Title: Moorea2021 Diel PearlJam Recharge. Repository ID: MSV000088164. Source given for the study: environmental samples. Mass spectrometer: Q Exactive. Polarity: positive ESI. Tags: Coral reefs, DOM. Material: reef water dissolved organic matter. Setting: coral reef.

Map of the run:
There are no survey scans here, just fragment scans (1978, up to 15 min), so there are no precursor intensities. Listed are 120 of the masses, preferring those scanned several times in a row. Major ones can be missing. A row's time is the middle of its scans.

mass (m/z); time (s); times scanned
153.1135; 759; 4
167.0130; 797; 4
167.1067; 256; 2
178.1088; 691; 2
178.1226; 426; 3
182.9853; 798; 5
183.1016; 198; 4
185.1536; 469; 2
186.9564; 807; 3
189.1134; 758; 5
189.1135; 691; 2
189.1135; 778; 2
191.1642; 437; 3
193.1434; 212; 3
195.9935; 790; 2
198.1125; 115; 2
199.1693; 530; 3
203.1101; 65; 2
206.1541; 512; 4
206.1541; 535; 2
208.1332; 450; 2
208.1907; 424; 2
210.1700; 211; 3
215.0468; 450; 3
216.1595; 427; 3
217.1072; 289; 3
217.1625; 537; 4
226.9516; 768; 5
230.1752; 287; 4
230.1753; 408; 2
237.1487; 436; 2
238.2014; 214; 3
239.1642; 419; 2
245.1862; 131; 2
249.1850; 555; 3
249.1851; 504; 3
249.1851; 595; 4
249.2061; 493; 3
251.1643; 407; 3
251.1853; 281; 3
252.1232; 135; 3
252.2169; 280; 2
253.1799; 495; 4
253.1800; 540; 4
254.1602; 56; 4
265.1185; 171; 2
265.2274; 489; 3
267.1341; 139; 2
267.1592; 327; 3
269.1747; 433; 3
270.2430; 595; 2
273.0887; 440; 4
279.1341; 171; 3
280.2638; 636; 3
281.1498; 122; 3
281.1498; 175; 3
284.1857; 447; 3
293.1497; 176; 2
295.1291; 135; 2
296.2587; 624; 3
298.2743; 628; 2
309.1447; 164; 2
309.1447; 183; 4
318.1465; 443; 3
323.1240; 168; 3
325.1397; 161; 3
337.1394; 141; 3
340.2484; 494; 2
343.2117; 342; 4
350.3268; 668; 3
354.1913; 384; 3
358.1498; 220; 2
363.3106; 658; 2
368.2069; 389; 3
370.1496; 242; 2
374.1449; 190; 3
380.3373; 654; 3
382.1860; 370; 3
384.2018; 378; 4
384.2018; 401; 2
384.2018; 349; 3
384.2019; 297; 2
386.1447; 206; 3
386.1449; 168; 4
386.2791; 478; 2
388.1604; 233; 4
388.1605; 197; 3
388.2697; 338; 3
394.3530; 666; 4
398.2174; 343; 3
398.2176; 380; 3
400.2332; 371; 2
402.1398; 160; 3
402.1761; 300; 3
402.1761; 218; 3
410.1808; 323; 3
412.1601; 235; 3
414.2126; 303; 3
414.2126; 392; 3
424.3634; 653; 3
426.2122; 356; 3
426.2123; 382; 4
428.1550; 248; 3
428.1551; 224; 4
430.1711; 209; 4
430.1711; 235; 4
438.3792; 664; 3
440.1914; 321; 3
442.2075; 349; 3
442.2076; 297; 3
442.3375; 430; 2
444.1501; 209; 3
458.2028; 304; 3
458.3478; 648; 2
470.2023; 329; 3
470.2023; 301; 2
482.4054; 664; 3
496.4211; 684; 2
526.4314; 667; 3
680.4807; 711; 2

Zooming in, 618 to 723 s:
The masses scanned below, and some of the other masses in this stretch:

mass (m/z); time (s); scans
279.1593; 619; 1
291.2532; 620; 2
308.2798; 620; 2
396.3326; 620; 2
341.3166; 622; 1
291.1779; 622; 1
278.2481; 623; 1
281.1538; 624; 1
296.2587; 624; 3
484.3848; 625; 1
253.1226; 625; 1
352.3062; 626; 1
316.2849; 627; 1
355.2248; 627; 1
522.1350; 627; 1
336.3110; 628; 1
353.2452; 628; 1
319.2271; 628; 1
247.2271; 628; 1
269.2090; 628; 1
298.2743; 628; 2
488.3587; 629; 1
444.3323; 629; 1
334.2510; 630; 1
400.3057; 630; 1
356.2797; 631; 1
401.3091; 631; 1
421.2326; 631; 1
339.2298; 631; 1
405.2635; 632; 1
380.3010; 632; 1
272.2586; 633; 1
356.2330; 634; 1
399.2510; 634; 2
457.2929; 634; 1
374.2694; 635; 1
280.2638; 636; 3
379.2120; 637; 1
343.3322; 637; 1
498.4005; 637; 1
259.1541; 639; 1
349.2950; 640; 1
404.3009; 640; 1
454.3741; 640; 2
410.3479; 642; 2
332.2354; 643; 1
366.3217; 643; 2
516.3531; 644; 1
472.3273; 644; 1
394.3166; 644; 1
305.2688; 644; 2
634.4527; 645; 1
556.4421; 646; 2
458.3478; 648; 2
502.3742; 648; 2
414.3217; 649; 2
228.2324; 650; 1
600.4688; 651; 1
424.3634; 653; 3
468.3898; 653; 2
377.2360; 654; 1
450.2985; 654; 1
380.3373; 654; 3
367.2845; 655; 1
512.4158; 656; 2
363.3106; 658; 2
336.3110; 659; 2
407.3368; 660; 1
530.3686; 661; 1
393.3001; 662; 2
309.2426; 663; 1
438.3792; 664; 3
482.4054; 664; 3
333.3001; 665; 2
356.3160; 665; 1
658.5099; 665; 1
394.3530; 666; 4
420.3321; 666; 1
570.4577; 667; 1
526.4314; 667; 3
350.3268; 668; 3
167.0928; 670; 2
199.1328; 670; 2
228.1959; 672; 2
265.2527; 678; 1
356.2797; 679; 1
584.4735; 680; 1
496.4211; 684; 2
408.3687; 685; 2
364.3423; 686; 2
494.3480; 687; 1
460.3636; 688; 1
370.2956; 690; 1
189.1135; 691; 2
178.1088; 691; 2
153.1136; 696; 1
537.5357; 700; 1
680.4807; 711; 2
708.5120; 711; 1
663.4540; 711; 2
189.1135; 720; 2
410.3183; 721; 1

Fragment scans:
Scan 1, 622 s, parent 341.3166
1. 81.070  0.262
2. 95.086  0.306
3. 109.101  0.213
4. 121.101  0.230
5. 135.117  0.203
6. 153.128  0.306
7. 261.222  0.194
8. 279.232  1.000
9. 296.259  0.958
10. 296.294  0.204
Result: Mass differences fit CH3NO to 296.294, C2H7N to 296.259. Small ions: 153.128 C10H17O+, 135.117 C10H15+, 121.101 C9H13+, 109.101 C8H13+, 95.086 C7H11+, 81.070 C6H9+. Candidate ion formulas, none certain: C20H41N2O2+, score 0.41.

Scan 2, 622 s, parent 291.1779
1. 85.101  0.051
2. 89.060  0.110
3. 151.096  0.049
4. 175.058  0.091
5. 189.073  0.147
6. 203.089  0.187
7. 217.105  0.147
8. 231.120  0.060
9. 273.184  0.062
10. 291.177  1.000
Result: Ion formula probably C18H27OS+. This scan alone may not settle the call. Confidence 0.88.
Peak formulas, by exact mass:
85.101 C6H13+
175.058 C11H11S+
189.073 C12H13S+
203.089 C13H15S+ (C5H12O lost)
217.105 C14H17S+ (C4H10O lost)
231.120 C15H19S+ (C3H8O lost)
291.177 C18H27OS+ (precursor)

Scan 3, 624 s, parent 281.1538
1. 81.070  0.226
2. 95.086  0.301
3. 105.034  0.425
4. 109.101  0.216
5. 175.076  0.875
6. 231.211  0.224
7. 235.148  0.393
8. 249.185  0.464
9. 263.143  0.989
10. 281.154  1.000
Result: C19H21O2+; most likely C19H20O2 as [M+H]+. No structure assigned. Confidence 0.82.
Peak formulas, by exact mass:
81.070 C6H9+
95.086 C7H11+
105.034 C7H5O+
109.101 C8H13+
175.076 C11H11O2+
235.148 C18H19+ (CH2O2 lost)
263.143 C19H19O+ (H2O lost)
281.154 C19H21O2+ (precursor)

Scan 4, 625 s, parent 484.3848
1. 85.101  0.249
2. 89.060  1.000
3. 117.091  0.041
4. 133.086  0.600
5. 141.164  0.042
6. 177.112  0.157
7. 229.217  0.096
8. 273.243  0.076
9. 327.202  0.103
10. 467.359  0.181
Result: Tentatively CCCCCCCCCCOCCOCCOCCOCCOCCOCCOCCO or a related isomer (C24H50O8, [M+NH4]+). Confidence 0.66. Class: Organooxygen compounds.
Peak formulas, by exact mass:
85.101 C6H13+
89.060 C4H9O2+
117.091 C6H13O2+
133.086 C6H13O3+
141.164 C10H21+
177.112 C8H17O4+
229.217 C14H29O2+
327.202 C14H31O8+
467.359 C24H51O8+ (NH3 lost)

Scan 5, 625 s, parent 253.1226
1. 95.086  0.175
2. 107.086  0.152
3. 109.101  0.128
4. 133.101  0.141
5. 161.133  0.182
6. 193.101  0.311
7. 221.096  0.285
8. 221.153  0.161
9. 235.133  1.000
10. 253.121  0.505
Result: Ion formula C17H17O2+; adduct and structure open. This scan alone may not settle the call.

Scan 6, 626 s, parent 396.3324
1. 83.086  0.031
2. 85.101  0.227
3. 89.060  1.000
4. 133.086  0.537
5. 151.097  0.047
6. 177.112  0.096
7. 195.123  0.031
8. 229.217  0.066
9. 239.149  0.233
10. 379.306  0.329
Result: Tentatively 2-[2-[2-[2-(2-decoxyethoxy)ethoxy]ethoxy]ethoxy]ethanol, CCCCCCCCCCOCCOCCOCCOCCOCCO or a related isomer (C20H42O6, [M+NH4]+). Confidence 0.51. Class: Organooxygen compounds.
Peak formulas, by exact mass:
85.101 C6H13+
89.060 C4H9O2+
133.086 C6H13O3+
151.097 C6H15O4+
177.112 C8H17O4+
239.149 C10H23O6+
379.306 C20H43O6+ (NH3 lost)

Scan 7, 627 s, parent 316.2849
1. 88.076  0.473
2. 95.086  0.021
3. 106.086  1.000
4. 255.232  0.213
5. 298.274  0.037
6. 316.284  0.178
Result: Tentatively N,N-bis(2-hydroxyethyl)tetradecanamide, CCCCCCCCCCCCCC(=O)N(CCO)CCO or a related isomer (C18H37NO3, [M+H]+). Confidence 0.55. Class: Fatty Acyls.
Peak formulas, by exact mass:
88.076 C4H10NO+
106.086 C4H12NO2+
255.232 C16H31O2+ (C2H7NO lost)
316.284 C18H38NO3+ (precursor)

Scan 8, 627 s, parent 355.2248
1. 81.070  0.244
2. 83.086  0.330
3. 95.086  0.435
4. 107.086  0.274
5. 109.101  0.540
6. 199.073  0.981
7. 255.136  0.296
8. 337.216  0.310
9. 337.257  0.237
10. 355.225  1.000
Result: Ion formula probably C21H32NaO3+. This scan alone may not settle the call. Confidence 0.80.
Peak formulas, by exact mass:
81.070 C6H9+
83.086 C6H11+
95.086 C7H11+
107.086 C8H11+
109.101 C8H13+
199.073 C11H12NaO2+
255.136 C15H20NaO2+
355.225 C21H32NaO3+ (precursor)

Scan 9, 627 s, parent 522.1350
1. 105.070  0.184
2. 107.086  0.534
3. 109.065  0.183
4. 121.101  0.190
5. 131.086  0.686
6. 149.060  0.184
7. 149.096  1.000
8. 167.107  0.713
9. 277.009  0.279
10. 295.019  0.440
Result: Small ions: 167.107 C10H15O2+, 149.096 C10H13O+, 131.086 C10H11+, 121.101 C9H13+, 109.065 C7H9O+, 107.086 C8H11+, 105.070 C8H9+. Candidate ion formulas, none certain: C18H30NNaO13P+, score 0.22.

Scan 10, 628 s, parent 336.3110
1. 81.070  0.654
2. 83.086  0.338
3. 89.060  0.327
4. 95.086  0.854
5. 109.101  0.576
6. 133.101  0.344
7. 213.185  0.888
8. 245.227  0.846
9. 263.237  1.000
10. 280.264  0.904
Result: C18H42NO4+; most likely C18H38O4 as [M+NH4]+. No structure assigned. Confidence 0.75.
Peak formulas, by exact mass:
81.070 C6H9+
83.086 C6H11+
95.086 C7H11+
109.101 C8H13+
133.101 C10H13+

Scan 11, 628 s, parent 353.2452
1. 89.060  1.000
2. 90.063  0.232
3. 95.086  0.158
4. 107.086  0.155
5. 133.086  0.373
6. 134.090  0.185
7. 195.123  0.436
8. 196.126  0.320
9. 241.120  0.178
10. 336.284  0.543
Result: Small ions: 133.086 C6H13O3+, 107.086 C8H11+, 95.086 C7H11+, 89.060 C4H9O2+.

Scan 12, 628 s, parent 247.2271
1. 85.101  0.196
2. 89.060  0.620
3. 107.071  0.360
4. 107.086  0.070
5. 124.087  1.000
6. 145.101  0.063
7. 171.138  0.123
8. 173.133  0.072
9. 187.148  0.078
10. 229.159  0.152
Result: C14H31O3+; most likely C14H30O3 as [M+H]+. No structure assigned.

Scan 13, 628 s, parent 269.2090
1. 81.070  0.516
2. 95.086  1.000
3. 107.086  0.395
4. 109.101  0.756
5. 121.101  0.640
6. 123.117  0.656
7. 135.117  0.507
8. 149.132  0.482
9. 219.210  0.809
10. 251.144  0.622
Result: Elutes with scan 12, and the two masses fit one molecule, C14H30O3, as [M+H]+ there and [M+Na]+ here. That would make the ion C14H30NaO3+.
Peak formulas, by exact mass:
81.070 C6H9+
95.086 C7H11+
107.086 C8H11+
109.101 C8H13+
121.101 C9H13+
123.117 C9H15+
135.117 C10H15+
149.132 C11H17+

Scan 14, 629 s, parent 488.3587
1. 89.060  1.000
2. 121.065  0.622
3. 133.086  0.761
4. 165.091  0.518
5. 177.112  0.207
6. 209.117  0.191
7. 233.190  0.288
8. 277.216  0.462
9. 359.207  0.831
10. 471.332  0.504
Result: [M+NH4]+ of C26H46O7, probably CC(C)(C)CC(C)(C)c1ccc(OCCOCCOCCOCCOCCOCCO)cc1. Confidence 0.78. Class: Benzene and substituted derivatives.
Peak formulas, by exact mass:
121.065 C8H9O+
165.091 C10H13O2+
209.117 C12H17O3+
233.190 C16H25O+
359.207 C18H31O7+
471.332 C26H47O7+ (NH3 lost)
Structure candidates for C26H46O7 [M+NH4]+, most likely first:
CC(C)(C)CC(C)(C)c1ccc(OCCOCCOCCOCCOCCOCCO)cc1: 78%
none of these: 22%

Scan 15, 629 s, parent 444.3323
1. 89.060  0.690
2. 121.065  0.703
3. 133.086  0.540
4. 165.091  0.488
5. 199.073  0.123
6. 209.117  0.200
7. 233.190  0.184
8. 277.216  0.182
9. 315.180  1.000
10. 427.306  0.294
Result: [M+NH4]+ of C24H42O6, probably CC(C)(C)CC(C)(C)c1ccc(OCCOCCOCCOCCOCCO)cc1. Confidence 0.76.
Peak formulas, by exact mass:
121.065 C8H9O+
165.091 C10H13O2+
209.117 C12H17O3+
233.190 C16H25O+
315.180 C16H27O6+
427.306 C24H43O6+ (NH3 lost)
Structure candidates for C24H42O6 [M+NH4]+, most likely first:
CC(C)(C)CC(C)(C)c1ccc(OCCOCCOCCOCCOCCO)cc1: 76%
none of these: 24%

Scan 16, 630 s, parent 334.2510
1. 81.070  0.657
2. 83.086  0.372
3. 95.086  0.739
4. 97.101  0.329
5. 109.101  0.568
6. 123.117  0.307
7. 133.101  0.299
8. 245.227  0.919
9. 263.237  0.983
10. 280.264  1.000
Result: Small ions: 133.101 C10H13+, 123.117 C9H15+, 109.101 C8H13+, 97.101 C7H13+, 95.086 C7H11+, 83.086 C6H11+, 81.070 C6H9+.

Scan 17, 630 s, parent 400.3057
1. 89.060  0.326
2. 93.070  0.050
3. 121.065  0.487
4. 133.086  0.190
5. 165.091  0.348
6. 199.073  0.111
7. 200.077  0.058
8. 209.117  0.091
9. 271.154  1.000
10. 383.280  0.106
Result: Tentatively Triton X-45(n=4), CC(C)(C)CC(C)(C)c1ccc(OCCOCCOCCOCCO)cc1 or a related isomer (C22H38O5, [M+NH4]+). Confidence 0.51.
Peak formulas, by exact mass:
93.070 C7H9+
121.065 C8H9O+
165.091 C10H13O2+
209.117 C12H17O3+
271.154 C14H23O5+
383.280 C22H39O5+ (NH3 lost)
Structure candidates for C22H38O5 [M+NH4]+, most likely first:
Triton X-45(n=4), CC(C)(C)CC(C)(C)c1ccc(OCCOCCOCCOCCO)cc1: 35%
none of these: 65%

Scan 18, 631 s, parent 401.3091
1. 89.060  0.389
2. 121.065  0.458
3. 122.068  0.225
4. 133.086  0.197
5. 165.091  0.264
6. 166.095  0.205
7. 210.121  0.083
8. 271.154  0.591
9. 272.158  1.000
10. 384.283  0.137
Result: C22H42NO5+; most likely C22H38O5 as [M+NH4]+. No structure assigned. What was isolated is the M+1 isotope of that ion. Confidence 0.88.

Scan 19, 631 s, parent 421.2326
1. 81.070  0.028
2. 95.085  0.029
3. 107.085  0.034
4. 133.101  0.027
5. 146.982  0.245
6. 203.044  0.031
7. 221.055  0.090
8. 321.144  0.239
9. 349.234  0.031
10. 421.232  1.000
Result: [M+Na]+ of C18H39O7P, probably Tri(butoxyethyl)phosphate, CCCCOCCOP(=O)(OCCOCCCC)OCCOCCCC. Confidence 0.77. Class: Organic phosphoric acids and derivatives.
Peak formulas, by exact mass:
81.070 C6H9+
95.085 C7H11+
107.085 C8H11+
133.101 C10H13+
146.982 C2H5NaO4P+
203.044 C6H13NaO4P+
221.055 C6H15NaO5P+
321.144 C12H27NaO6P+
421.232 C18H39NaO7P+ (precursor)
Structure candidates for C18H39O7P [M+Na]+, most likely first:
Tri(butoxyethyl)phosphate, CCCCOCCOP(=O)(OCCOCCCC)OCCOCCCC: 77%
tris[2-(2-methylpropoxy)ethyl] phosphate, CC(C)COCCOP(=O)(OCCOCC(C)C)OCCOCC(C)C: 6%
none of these: 17%

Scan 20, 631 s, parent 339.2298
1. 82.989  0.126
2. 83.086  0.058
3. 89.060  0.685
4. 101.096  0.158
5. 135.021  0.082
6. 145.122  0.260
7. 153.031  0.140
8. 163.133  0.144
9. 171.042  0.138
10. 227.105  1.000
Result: Ion formula probably C16H36O5P+. Confidence 0.88. Class: Organooxygen compounds.
Peak formulas, by exact mass:
82.989 H4O3P+
83.086 C6H11+
89.060 C4H9O2+
101.096 C6H13O+
135.021 C4H8O3P+
145.122 C8H17O2+
153.031 C4H10O4P+
171.042 C4H12O5P+
227.105 C8H20O5P+

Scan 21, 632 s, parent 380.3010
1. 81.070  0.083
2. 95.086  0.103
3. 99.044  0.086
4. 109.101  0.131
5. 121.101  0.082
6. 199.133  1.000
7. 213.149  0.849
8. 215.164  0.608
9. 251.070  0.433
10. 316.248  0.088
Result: C19H42NO6+; most likely C19H38O6 as [M+NH4]+. No structure assigned. Much of the strong signal is not assigned to this ion.

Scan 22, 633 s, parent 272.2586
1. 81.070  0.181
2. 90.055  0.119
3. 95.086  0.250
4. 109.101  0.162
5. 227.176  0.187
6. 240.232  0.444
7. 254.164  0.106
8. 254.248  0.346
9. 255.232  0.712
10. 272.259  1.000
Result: [M+H]+ of C16H33NO2; probably Myristoyl Ethanolamide, CCCCCCCCCCCCCC(=O)NCCO or a near isomer. Confidence 0.73.
Peak formulas, by exact mass:
81.070 C6H9+
90.055 C3H8NO2+
95.086 C7H11+
109.101 C8H13+
240.232 C15H30NO+ (CH4O lost)
254.248 C16H32NO+ (H2O lost)
255.232 C16H31O2+ (NH3 lost)
272.259 C16H34NO2+ (precursor)

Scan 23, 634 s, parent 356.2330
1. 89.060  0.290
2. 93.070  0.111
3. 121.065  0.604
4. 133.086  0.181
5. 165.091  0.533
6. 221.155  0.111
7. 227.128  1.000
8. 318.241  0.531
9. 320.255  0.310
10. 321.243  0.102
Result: Mass differences fit HCl to 320.255. Small ions: 165.091 C10H13O2+, 133.086 C6H13O3+, 121.065 C8H9O+, 93.070 C7H9+, 89.060 C4H9O2+.

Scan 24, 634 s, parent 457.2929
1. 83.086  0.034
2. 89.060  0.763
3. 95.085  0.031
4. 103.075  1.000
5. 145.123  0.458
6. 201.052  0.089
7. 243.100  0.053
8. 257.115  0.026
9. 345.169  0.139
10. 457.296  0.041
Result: Candidate ion formulas, none certain: C21H46O8P+, score 0.66; C26H42NaO5+, score 0.12. Top candidate: [M+H]+ of C21H45O8P. If C21H46O8P+: fragment formulas: 345.169 C13H30O8P+, 243.100 C8H20O6P+, 201.052 C5H14O6P+, 145.123 C8H17O2+, 103.075 C5H11O2+, 89.060 C4H9O2+.

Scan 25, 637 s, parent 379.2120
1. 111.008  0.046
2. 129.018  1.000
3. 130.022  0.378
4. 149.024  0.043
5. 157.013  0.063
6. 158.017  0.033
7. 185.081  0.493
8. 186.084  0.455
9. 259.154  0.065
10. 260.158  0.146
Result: Ion formula probably C21H31O6+. Another ion of the same compound would help confirm this. Confidence 0.78.
Peak formulas, by exact mass:
111.008 C5H3O3+
129.018 C5H5O4+
149.024 C8H5O3+
157.013 C6H5O5+
185.081 C9H13O4+
259.154 C13H23O5+

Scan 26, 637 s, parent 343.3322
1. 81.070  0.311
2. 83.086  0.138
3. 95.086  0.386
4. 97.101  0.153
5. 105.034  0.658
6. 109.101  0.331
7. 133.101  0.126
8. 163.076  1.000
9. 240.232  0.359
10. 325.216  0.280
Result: Candidate ion formulas, none certain: C20H43N2O2+, score 0.60. Top candidate: [M+H]+ of C20H42N2O2. If C20H43N2O2+: assigned product ions: 240.232 C15H30NO+, 133.101 C10H13+, 109.101 C8H13+, 97.101 C7H13+, 95.086 C7H11+, 83.086 C6H11+, 81.070 C6H9+.

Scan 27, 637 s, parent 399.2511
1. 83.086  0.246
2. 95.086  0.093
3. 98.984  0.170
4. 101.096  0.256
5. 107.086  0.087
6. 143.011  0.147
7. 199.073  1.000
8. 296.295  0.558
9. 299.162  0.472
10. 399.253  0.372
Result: Elutes with scan 19, and the two masses fit one molecule, C18H39O7P, as [M+Na]+ there and [M+H]+ here. [M+H]+ of C18H39O7P, probably Tri(butoxyethyl)phosphate, CCCCOCCOP(=O)(OCCOCCCC)OCCOCCCC. Confidence 0.90. Class: Organic phosphoric acids and derivatives.
Peak formulas, by exact mass:
83.086 C6H11+
95.086 C7H11+
98.984 H4O4P+
101.096 C6H13O+
107.086 C8H11+
143.011 C2H8O5P+
199.073 C6H16O5P+
299.162 C12H28O6P+
399.253 C18H40O7P+ (precursor)
Structure candidates for C18H39O7P [M+H]+, most likely first:
Tri(butoxyethyl)phosphate, CCCCOCCOP(=O)(OCCOCCCC)OCCOCCCC: 90%
none of these: 10%

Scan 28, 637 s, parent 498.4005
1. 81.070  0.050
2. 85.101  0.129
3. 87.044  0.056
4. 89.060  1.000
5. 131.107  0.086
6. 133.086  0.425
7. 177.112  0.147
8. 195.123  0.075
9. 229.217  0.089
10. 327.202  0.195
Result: Tentatively CCCCCCCCCCCOCCOCCOCCOCCOCCOCCOCCO or a related isomer (C25H52O8, [M+NH4]+). Confidence 0.51. Class: Organooxygen compounds.
Peak formulas, by exact mass:
81.070 C6H9+
85.101 C6H13+
87.044 C4H7O2+
89.060 C4H9O2+
131.107 C7H15O2+
133.086 C6H13O3+
177.112 C8H17O4+
195.123 C8H19O5+
229.217 C14H29O2+
327.202 C14H31O8+

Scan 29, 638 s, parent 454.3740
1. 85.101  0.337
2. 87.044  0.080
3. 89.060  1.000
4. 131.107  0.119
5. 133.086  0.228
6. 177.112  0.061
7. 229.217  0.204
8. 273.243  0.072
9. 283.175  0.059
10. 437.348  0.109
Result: Tentatively CCCCCCCCCCCOCCOCCOCCOCCOCCOCCO or a related isomer (C23H48O7, [M+NH4]+). Confidence 0.51. Class: Organooxygen compounds.
Peak formulas, by exact mass:
85.101 C6H13+
87.044 C4H7O2+
89.060 C4H9O2+
131.107 C7H15O2+
133.086 C6H13O3+
177.112 C8H17O4+
229.217 C14H29O2+
283.175 C12H27O7+
437.348 C23H49O7+ (NH3 lost)

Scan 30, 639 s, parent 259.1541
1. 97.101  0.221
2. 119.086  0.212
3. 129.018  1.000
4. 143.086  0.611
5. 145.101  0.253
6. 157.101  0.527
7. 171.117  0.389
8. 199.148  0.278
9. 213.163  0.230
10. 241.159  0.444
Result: C13H23O5+; most likely C13H22O5 as [M+H]+. No structure assigned. Confidence 0.81.
Peak formulas, by exact mass:
97.101 C7H13+
119.086 C9H11+
129.018 C5H5O4+
143.086 C11H11+
145.101 C11H13+
157.101 C12H13+

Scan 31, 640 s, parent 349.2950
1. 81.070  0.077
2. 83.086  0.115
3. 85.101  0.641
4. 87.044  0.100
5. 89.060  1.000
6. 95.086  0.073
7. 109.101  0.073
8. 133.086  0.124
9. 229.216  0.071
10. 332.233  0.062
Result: C19H41O5+; most likely C19H40O5 as [M+H]+. No structure assigned. Confidence 0.95. Class: Organooxygen compounds.
Peak formulas, by exact mass:
81.070 C6H9+
83.086 C6H11+
85.101 C6H13+
87.044 C4H7O2+
95.086 C7H11+
109.101 C8H13+
229.216 C14H29O2+
Structure candidates for C19H40O5 [M+H]+, most likely first:
CCCCCCCCCCOCCOCCOCCOCC(C)O (in silico): 8%
CCCCCCCCCCOCC(C)OCCOCCOCCO (in silico): 3%
CCCCCCCCCCOCCOCCOCCOCCCO (in silico): 3%
none of these: 86%

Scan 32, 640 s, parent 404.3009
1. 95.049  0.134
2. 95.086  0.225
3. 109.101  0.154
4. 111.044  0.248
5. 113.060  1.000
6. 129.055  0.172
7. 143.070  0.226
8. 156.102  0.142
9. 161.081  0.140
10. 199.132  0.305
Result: C21H42NO6+; most likely C21H38O6 as [M+NH4]+. No structure assigned. Confidence 0.89.
Peak formulas, by exact mass:
95.049 C6H7O+
95.086 C7H11+
109.101 C8H13+
111.044 C6H7O2+
113.060 C6H9O2+
129.055 C6H9O3+
143.070 C7H11O3+
156.102 C8H14NO2+
161.081 C7H13O4+
199.132 C11H19O3+

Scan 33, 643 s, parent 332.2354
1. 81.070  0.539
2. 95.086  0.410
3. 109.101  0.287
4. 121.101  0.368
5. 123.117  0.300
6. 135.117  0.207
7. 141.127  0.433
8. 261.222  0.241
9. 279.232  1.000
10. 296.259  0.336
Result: Mass differences fit HCl to 296.259. Small ions: 141.127 C9H17O+, 135.117 C10H15+, 123.117 C9H15+, 121.101 C9H13+, 109.101 C8H13+, 95.086 C7H11+, 81.070 C6H9+.

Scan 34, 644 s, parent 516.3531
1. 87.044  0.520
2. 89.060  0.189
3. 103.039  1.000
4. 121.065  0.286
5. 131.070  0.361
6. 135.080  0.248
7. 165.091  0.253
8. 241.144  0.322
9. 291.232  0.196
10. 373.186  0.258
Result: Tentatively CCCCCCCCCc1ccc(OCCOCCOCCOCCOCCOCC(=O)O)cc1 or a related isomer (C27H46O8, [M+NH4]+). Confidence 0.52.
Peak formulas, by exact mass:
87.044 C4H7O2+
103.039 C4H7O3+
121.065 C8H9O+
131.070 C6H11O3+
135.080 C9H11O+
165.091 C10H13O2+
241.144 C13H21O4+
291.232 C19H31O2+
373.186 C18H29O8+
Structure candidates for C27H46O8 [M+NH4]+, most likely first:
CCCCCCCCCc1ccc(OCCOCCOCCOCCOCCOCC(=O)O)cc1: 42%
CCC(C)CCC(CC)c1ccc(OCCOCCOCCOCCOCCOCC(=O)O)cc1: 8%
none of these: 50%

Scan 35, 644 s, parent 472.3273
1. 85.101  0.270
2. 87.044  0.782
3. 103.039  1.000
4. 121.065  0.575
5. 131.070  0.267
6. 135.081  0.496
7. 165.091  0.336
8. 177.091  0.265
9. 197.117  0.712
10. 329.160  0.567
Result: Tentatively CCCCCCCCCc1ccc(OCCOCCOCCOCCOCC(=O)O)cc1 or a related isomer (C25H42O7, [M+NH4]+). Confidence 0.52.
Peak formulas, by exact mass:
85.101 C6H13+
87.044 C4H7O2+
103.039 C4H7O3+
121.065 C8H9O+
131.070 C6H11O3+
135.081 C9H11O+
165.091 C10H13O2+
177.091 C11H13O2+
197.117 C11H17O3+
329.160 C16H25O7+
Structure candidates for C25H42O7 [M+NH4]+, most likely first:
CCCCCCCCCc1ccc(OCCOCCOCCOCCOCC(=O)O)cc1: 21%
CCC(C)CCC(CC)c1ccc(OCCOCCOCCOCCOCC(=O)O)cc1: 9%
CCCCCCC(C)(C)c1ccc(OCCOCCOCCOCCOCC(=O)O)cc1 (in silico): 5%
none of these: 65%

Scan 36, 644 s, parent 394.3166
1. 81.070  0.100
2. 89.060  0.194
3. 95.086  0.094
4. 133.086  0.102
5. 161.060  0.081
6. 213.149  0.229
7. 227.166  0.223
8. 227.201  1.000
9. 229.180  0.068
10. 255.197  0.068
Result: Ion formula C20H44NO6+; adduct and structure open. Much of the strong signal is not assigned to this ion.

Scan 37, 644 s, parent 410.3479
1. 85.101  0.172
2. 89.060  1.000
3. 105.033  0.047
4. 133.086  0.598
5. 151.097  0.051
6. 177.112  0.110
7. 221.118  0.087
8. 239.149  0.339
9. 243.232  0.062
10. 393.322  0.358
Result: Tentatively 2-[2-[2-[2-(2-undecoxyethoxy)ethoxy]ethoxy]ethoxy]ethanol, CCCCCCCCCCCOCCOCCOCCOCCOCCO or a related isomer (C21H44O6, [M+NH4]+). Confidence 0.65. Class: Organooxygen compounds.
Peak formulas, by exact mass:
85.101 C6H13+
105.033 C7H5O+
151.097 C6H15O4+
239.149 C10H23O6+
393.322 C21H45O6+ (NH3 lost)

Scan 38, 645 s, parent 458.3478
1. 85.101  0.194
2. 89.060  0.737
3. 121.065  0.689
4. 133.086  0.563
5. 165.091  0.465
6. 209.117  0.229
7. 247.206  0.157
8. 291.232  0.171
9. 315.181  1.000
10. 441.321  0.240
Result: C25H48NO6+; most likely C25H44O6 as [M+NH4]+. No structure assigned. Confidence 1.00. Class: Benzene and substituted derivatives.
Peak formulas, by exact mass:
85.101 C6H13+
121.065 C8H9O+
165.091 C10H13O2+
209.117 C12H17O3+
247.206 C17H27O+
315.181 C16H27O6+
441.321 C25H45O6+ (NH3 lost)
Structure candidates for C25H44O6 [M+NH4]+, most likely first:
CCCCCCC(C)(C)c1ccc(OCCOCCOCCOCCOCCO)cc1: 28%
CCCCCCCCCc1ccc(OCCOCCOCCOCCOCCO)cc1: 14%
none of these: 58%

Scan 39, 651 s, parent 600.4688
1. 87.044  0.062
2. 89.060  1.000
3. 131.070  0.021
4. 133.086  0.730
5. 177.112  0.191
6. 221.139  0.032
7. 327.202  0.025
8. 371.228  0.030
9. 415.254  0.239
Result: [M+NH4]+ of C30H62O10; probably Polidocanol, CCCCCCCCCCCCOCCOCCOCCOCCOCCOCCOCCOCCOCCO or a near isomer. Confidence 0.86. Class: Organooxygen compounds.
Peak formulas, by exact mass:
87.044 C4H7O2+
89.060 C4H9O2+
133.086 C6H13O3+
177.112 C8H17O4+
415.254 C18H39O10+

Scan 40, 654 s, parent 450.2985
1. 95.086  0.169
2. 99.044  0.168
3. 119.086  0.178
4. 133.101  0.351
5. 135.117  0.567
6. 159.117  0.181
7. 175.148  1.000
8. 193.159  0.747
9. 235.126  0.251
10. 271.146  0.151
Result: Small ions: 159.117 C12H15+, 135.117 C10H15+, 133.101 C10H13+, 119.086 C9H11+, 99.044 C5H7O2+, 95.086 C7H11+. Candidate ion formulas, none certain: C22H45NO6P+, score 0.41.

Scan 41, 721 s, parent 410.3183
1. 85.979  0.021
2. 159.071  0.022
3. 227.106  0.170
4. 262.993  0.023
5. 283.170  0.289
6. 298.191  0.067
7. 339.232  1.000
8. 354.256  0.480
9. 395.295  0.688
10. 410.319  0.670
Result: Mass differences fit C4H8 to 354.256. Candidate ion formulas, none certain: C24H45NO2P+, score 0.11.

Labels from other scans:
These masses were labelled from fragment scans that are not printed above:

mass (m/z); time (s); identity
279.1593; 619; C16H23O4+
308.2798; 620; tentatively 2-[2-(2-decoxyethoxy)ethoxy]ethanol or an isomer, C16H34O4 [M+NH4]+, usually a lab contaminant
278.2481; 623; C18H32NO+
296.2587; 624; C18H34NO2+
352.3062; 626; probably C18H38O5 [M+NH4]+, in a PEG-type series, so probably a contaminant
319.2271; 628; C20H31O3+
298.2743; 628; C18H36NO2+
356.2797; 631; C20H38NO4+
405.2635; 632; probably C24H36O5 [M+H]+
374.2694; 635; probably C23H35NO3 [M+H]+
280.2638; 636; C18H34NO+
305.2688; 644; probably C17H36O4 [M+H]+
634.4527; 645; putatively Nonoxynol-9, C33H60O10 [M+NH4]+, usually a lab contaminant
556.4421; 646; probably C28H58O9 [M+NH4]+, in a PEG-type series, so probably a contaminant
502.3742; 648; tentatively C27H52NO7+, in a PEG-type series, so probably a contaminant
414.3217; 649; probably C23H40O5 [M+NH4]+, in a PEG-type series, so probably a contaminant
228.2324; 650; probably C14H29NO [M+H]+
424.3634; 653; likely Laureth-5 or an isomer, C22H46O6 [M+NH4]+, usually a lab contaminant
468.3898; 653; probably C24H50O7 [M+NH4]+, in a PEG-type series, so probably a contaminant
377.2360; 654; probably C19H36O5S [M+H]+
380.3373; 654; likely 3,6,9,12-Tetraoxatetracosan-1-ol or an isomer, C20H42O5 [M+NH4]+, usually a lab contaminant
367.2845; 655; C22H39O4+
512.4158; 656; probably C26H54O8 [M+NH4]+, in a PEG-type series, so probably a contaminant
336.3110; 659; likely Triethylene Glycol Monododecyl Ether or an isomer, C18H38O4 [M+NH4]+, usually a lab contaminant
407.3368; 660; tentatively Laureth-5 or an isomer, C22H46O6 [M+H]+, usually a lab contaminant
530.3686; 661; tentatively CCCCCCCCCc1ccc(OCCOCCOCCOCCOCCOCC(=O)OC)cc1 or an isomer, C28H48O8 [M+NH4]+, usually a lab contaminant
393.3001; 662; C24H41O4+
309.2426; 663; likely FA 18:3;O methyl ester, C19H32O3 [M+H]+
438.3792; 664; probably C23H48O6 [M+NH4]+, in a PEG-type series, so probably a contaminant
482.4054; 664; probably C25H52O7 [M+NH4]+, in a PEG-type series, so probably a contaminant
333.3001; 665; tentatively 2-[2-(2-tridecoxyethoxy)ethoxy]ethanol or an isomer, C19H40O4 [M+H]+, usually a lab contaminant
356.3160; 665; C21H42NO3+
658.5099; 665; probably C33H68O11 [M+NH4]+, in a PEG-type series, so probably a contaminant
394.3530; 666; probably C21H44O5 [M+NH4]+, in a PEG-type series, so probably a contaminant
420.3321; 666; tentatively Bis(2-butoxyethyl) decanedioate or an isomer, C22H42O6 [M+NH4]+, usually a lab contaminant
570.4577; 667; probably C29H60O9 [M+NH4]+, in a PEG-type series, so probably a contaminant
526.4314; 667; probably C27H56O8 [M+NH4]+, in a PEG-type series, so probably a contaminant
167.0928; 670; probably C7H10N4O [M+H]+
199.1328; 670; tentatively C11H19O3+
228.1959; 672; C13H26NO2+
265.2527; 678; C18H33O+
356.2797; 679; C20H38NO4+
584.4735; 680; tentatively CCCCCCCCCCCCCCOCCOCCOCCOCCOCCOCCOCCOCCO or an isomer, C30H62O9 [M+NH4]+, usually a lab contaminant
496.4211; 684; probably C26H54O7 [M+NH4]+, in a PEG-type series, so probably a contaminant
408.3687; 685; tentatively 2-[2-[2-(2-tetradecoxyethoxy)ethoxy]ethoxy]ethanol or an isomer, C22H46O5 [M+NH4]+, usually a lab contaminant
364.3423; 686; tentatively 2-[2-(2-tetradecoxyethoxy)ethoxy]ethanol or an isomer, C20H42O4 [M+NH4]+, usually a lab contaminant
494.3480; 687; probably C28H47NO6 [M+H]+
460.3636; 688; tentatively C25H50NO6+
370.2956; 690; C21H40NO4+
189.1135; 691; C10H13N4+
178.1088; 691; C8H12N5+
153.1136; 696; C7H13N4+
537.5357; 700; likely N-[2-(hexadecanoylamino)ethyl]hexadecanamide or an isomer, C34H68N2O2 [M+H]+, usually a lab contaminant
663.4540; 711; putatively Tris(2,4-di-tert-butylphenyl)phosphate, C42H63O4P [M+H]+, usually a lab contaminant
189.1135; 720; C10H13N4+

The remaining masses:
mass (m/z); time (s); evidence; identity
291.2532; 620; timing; probably [M+H]+ of the molecule that gives 308.2798 (tentatively 2-[2-(2-decoxyethoxy)ethoxy]ethanol or an isomer), usually a lab contaminant
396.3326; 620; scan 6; tentatively 2-[2-[2-[2-(2-decoxyethoxy)ethoxy]ethoxy]ethoxy]ethanol or an isomer, C20H42O6 [M+NH4]+, usually a lab contaminant
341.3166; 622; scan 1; unknown
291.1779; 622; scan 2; tentatively C18H27OS+
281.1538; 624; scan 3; probably C19H20O2 [M+H]+
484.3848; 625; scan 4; tentatively CCCCCCCCCCOCCOCCOCCOCCOCCOCCOCCO or an isomer, C24H50O8 [M+NH4]+, usually a lab contaminant
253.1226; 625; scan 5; probably C17H17O2+
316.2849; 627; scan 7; tentatively N,N-bis(2-hydroxyethyl)tetradecanamide or an isomer, C18H37NO3 [M+H]+, usually a lab contaminant
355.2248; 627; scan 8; tentatively C21H32NaO3+
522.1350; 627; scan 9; unknown
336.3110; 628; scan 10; probably C18H38O4 [M+NH4]+, in a PEG-type series, so probably a contaminant
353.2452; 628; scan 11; unknown
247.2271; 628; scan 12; probably C14H30O3 [M+H]+
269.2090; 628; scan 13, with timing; probably [M+Na]+ of the molecule that gives 247.2271 (C14H30O3)
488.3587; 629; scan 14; likely CC(C)(C)CC(C)(C)c1ccc(OCCOCCOCCOCCOCCOCCO)cc1, C26H46O7 [M+NH4]+, usually a lab contaminant
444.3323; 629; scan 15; likely CC(C)(C)CC(C)(C)c1ccc(OCCOCCOCCOCCOCCO)cc1, C24H42O6 [M+NH4]+, usually a lab contaminant
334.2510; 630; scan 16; unknown
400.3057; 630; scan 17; tentatively Triton X-45(n=4) or an isomer, C22H38O5 [M+NH4]+, usually a lab contaminant
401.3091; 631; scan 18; perhaps an isotope peak of C22H42NO5+
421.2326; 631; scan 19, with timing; probably [M+Na]+ of the molecule that gives 399.2510 (likely Tri(butoxyethyl)phosphate), usually a lab contaminant
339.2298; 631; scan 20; tentatively C16H36O5P+
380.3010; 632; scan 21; probably C19H38O6 [M+NH4]+ (the spectrum may be mixed)
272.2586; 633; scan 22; likely Myristoyl Ethanolamide or an isomer, C16H33NO2 [M+H]+
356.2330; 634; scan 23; unknown
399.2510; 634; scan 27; likely Tri(butoxyethyl)phosphate, C18H39O7P [M+H]+, usually a lab contaminant
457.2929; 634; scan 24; unknown
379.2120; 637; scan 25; tentatively C21H31O6+
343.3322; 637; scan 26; unknown
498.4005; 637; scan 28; tentatively CCCCCCCCCCCOCCOCCOCCOCCOCCOCCOCCO or an isomer, C25H52O8 [M+NH4]+, usually a lab contaminant
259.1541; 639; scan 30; probably C13H22O5 [M+H]+
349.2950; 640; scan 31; probably C19H40O5 [M+H]+
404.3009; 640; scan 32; probably C21H38O6 [M+NH4]+
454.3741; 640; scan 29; tentatively CCCCCCCCCCCOCCOCCOCCOCCOCCOCCO or an isomer, C23H48O7 [M+NH4]+, usually a lab contaminant
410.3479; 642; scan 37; tentatively 2-[2-[2-[2-(2-undecoxyethoxy)ethoxy]ethoxy]ethoxy]ethanol or an isomer, C21H44O6 [M+NH4]+, usually a lab contaminant
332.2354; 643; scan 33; unknown
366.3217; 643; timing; probably [M+NH4]+ of the molecule that gives 349.2950 (C19H40O5)
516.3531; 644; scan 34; tentatively CCCCCCCCCc1ccc(OCCOCCOCCOCCOCCOCC(=O)O)cc1 or an isomer, C27H46O8 [M+NH4]+, usually a lab contaminant
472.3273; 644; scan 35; tentatively CCCCCCCCCc1ccc(OCCOCCOCCOCCOCC(=O)O)cc1 or an isomer, C25H42O7 [M+NH4]+, usually a lab contaminant
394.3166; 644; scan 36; probably C20H44NO6+ (the spectrum may be mixed)
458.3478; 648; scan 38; probably C25H44O6 [M+NH4]+, in a PEG-type series, so probably a contaminant
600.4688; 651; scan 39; likely Polidocanol or an isomer, C30H62O10 [M+NH4]+, usually a lab contaminant
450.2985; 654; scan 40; unknown
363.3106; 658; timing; probably [M+H]+ of the molecule that gives 380.3373 (likely 3,6,9,12-Tetraoxatetracosan-1-ol or an isomer), usually a lab contaminant
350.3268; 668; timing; probably [M+NH4]+ of the molecule that gives 333.3001 (tentatively 2-[2-(2-tridecoxyethoxy)ethoxy]ethanol or an isomer), usually a lab contaminant
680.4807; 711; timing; probably [M+NH4]+ of the molecule that gives 663.4540 (putatively Tris(2,4-di-tert-butylphenyl)phosphate), usually a lab contaminant
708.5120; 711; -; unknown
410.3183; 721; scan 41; unknown

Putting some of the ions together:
- At 620 s, 2 masses probably come from one molecule, tentatively 2-[2-(2-decoxyethoxy)ethoxy]ethanol or an isomer (C16H34O4), usually a lab contaminant: 308.2798 [M+NH4]+ and 291.2532 [M+H]+.
- At 628 s, 2 masses probably come from one molecule, C14H30O3: 247.2271 [M+H]+ and 269.2090 [M+Na]+.
- At 634 s, 2 masses probably come from one molecule, likely Tri(butoxyethyl)phosphate (C18H39O7P), usually a lab contaminant: 399.2510 [M+H]+ and 421.2326 [M+Na]+.
- At 640 s, 2 masses probably come from one molecule, C19H40O5: 349.2950 [M+H]+ and 366.3217 [M+NH4]+.
- At 654 s, 2 masses probably come from one molecule, likely 3,6,9,12-Tetraoxatetracosan-1-ol or an isomer (C20H42O5), usually a lab contaminant: 380.3373 [M+NH4]+ and 363.3106 [M+H]+.
- At 665 s, 2 masses probably come from one molecule, tentatively 2-[2-(2-tridecoxyethoxy)ethoxy]ethanol or an isomer (C19H40O4), usually a lab contaminant: 333.3001 [M+H]+ and 350.3268 [M+NH4]+.
- At 711 s, 2 masses probably come from one molecule, putatively Tris(2,4-di-tert-butylphenyl)phosphate (C42H63O4P), usually a lab contaminant: 663.4540 [M+H]+ and 680.4807 [M+NH4]+.